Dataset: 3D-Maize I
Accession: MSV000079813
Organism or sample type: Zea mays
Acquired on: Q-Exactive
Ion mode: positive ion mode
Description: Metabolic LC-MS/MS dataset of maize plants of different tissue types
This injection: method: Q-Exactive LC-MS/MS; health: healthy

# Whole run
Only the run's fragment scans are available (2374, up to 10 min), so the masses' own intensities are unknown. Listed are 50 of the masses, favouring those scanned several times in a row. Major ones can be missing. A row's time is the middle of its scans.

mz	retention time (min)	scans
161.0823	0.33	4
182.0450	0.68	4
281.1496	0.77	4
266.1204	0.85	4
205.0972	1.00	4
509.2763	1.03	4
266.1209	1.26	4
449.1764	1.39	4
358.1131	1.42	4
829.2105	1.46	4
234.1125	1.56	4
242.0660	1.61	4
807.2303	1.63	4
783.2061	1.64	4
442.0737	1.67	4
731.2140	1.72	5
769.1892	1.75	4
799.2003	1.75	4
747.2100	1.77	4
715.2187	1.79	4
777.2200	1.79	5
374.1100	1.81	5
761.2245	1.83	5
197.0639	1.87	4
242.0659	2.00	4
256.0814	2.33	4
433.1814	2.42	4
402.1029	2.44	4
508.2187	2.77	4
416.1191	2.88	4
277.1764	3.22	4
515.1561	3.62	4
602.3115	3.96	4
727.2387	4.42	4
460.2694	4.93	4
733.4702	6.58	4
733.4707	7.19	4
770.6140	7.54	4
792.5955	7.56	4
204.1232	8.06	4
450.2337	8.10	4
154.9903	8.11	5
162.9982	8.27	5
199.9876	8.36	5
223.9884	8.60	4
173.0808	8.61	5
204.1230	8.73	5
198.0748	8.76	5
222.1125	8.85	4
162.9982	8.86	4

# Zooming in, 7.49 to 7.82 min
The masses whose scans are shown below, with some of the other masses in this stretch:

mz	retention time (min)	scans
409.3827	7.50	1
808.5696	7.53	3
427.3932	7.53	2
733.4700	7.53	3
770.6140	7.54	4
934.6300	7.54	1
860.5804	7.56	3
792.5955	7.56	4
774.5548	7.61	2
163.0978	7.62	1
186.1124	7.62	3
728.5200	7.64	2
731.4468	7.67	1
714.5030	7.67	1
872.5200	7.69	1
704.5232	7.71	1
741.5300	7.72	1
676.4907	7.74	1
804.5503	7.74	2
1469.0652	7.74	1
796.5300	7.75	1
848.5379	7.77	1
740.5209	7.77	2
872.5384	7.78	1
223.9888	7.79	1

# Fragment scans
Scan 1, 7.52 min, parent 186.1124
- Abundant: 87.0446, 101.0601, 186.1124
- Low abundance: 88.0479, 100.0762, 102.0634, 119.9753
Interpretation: Ion formula C9H16NO3+; adduct and structure open. Estimated probability 0.99.
Annotated peaks:
- 186.1124 = C9H16NO3+ precursor
- 101.0601 = C5H9O2+ (C4H7NO lost)
- 100.0762 = C5H10NO+ (C4H6O2 lost)
- 87.0446 = C4H7O2+ (C5H9NO lost)

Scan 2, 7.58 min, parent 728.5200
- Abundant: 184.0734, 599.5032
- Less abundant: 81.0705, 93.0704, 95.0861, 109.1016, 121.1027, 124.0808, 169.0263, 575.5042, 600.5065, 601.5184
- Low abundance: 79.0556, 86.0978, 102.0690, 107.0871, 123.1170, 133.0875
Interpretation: Ion formula probably C40H75NO8P+. Estimated probability 0.79.
Annotated peaks:
- 601.5184 = C39H69O4+
- 599.5032 = C39H67O4+
- 575.5042 = C37H67O4+
- 184.0734 = C5H15NO4P+
- 169.0263 = C4H10O5P+
- 123.1170 = C9H15+
- 109.1016 = C8H13+
- 95.0861 = C7H11+
- 93.0704 = C7H9+
- 81.0705 = C6H9+

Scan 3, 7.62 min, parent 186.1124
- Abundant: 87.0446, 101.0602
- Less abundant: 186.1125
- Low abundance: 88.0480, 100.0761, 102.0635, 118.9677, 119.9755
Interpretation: Ion formula C9H16NO3+; adduct and structure open. Estimated probability 0.99.
Annotated peaks:
- 186.1125 = C9H16NO3+ precursor
- 101.0602 = C5H9O2+ (C4H7NO lost)
- 100.0761 = C5H10NO+ (C4H6O2 lost)
- 87.0446 = C4H7O2+ (C5H9NO lost)

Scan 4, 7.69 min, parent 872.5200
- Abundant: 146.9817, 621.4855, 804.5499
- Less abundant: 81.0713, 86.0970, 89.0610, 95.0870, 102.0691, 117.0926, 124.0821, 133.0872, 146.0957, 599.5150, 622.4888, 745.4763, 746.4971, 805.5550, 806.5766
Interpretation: Small ions: 86.0970 C5H12N+.

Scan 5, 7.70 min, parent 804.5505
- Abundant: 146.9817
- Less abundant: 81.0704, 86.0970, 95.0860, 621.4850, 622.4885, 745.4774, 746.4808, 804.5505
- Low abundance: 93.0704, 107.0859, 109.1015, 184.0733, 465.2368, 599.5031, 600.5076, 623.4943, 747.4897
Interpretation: Ion formula C44H80NNaO8P+; adduct and structure open. Estimated probability 1.00. Likely class: Glycerophospholipids.
Annotated peaks:
- 804.5505 = C44H80NNaO8P+ precursor
- 745.4774 = C41H71NaO8P+ (C3H9N lost)
- 146.9817 = C2H5NaO4P+
- 109.1015 = C8H13+
- 95.0860 = C7H11+
- 93.0704 = C7H9+
- 86.0970 = C5H12N+
- 81.0704 = C6H9+

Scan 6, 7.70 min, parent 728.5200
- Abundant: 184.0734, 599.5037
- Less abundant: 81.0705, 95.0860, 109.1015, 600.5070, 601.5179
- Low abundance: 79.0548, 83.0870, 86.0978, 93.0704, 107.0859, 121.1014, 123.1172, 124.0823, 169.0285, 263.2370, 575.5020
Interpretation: Ion formula probably C40H75NO8P+. Estimated probability 0.79.
Annotated peaks:
- 601.5179 = C39H69O4+
- 599.5037 = C39H67O4+
- 575.5020 = C37H67O4+
- 263.2370 = C18H31O+
- 184.0734 = C5H15NO4P+
- 123.1172 = C9H15+
- 121.1014 = C9H13+
- 109.1015 = C8H13+
- 107.0859 = C8H11+
- 95.0860 = C7H11+
- 93.0704 = C7H9+
- 81.0705 = C6H9+
- 79.0548 = C6H7+

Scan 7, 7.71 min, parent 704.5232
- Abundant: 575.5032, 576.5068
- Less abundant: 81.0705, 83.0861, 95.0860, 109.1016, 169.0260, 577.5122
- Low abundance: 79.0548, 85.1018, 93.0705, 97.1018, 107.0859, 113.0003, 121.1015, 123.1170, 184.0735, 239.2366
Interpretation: Ion formula C38H75NO8P+; adduct and structure open. Estimated probability 0.97. Likely class: Glycerophospholipids.
Annotated peaks:
- 575.5032 = C37H67O4+
- 239.2366 = C16H31O+
- 184.0735 = C5H15NO4P+
- 169.0260 = C4H10O5P+
- 123.1170 = C9H15+
- 121.1015 = C9H13+
- 113.0003 = CH6O4P+
- 109.1016 = C8H13+
- 107.0859 = C8H11+
- 97.1018 = C7H13+
- 95.0860 = C7H11+
- 93.0705 = C7H9+
- 85.1018 = C6H13+
- 83.0861 = C6H11+
- 81.0705 = C6H9+
- 79.0548 = C6H7+

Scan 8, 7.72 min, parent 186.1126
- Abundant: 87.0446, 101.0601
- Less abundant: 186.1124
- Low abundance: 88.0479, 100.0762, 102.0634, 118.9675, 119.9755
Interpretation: Ion formula C9H16NO3+; adduct and structure open. Estimated probability 0.99.
Annotated peaks:
- 186.1124 = C9H16NO3+ precursor
- 101.0601 = C5H9O2+ (C4H7NO lost)
- 100.0762 = C5H10NO+ (C4H6O2 lost)
- 87.0446 = C4H7O2+ (C5H9NO lost)

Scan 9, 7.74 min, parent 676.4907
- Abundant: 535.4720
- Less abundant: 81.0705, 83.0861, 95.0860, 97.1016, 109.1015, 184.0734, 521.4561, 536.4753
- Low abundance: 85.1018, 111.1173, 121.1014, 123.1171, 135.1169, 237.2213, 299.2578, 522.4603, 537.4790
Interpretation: Ion formula C36H71NO8P+; adduct and structure open. Estimated probability 1.00. Likely class: Glycerophospholipids.
Annotated peaks:
- 535.4720 = C34H63O4+
- 521.4561 = C33H61O4+
- 299.2578 = C18H35O3+
- 237.2213 = C16H29O+
- 184.0734 = C5H15NO4P+
- 135.1169 = C10H15+
- 123.1171 = C9H15+
- 121.1014 = C9H13+
- 111.1173 = C8H15+
- 109.1015 = C8H13+
- 97.1016 = C7H13+
- 95.0860 = C7H11+
- 85.1018 = C6H13+
- 83.0861 = C6H11+
- 81.0705 = C6H9+

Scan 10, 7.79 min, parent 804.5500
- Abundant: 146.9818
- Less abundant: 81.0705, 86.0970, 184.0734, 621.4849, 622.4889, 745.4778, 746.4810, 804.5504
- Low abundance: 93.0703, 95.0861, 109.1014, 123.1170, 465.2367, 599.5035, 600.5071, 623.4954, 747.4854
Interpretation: [M+Na]+ of C44H80NO8P. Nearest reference: PC 36:4; the fit is partial. Sum composition; the individual chains are not resolved. (phosphatidylcholine).
Annotated peaks:
- 804.5504 = C44H80NNaO8P+ precursor
- 745.4778 = C41H71NaO8P+ (C3H9N lost)
- 146.9818 = C2H5NaO4P+
- 123.1170 = C9H15+
- 109.1014 = C8H13+
- 95.0861 = C7H11+
- 93.0703 = C7H9+
- 86.0970 = C5H12N+
- 81.0705 = C6H9+

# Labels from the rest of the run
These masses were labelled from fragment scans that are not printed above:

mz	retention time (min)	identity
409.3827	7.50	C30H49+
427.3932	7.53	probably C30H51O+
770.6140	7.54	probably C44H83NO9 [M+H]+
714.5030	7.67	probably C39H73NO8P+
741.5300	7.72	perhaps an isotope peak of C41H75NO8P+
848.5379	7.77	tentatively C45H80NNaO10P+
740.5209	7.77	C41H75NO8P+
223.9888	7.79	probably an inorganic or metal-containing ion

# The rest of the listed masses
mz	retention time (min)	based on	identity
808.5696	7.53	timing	probably [M+K]+ of the molecule that gives 770.6140 (C44H83NO9)
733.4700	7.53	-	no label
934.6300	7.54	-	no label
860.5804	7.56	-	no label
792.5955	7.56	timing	probably [M+Na]+ of the molecule that gives 770.6140 (C44H83NO9)
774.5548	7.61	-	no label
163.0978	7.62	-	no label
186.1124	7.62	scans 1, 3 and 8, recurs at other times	C9H16NO3+ (perhaps background, or a peak's tail)
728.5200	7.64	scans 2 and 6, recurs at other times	tentatively C40H75NO8P+ (perhaps background, or a peak's tail)
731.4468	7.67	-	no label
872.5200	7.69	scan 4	no label
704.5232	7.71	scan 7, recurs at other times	C38H75NO8P+ (perhaps background, or a peak's tail)
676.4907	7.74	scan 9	C36H71NO8P+
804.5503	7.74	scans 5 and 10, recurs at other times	tentatively PC 36:4 or an isomer, C44H80NO8P [M+Na]+ (perhaps background, or a peak's tail)
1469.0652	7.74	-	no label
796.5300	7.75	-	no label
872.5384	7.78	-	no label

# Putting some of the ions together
- At 7.54 min, 3 masses probably come from one molecule, C44H83NO9: 770.6140 [M+H]+, 792.5955 [M+Na]+ and 808.5696 [M+K]+.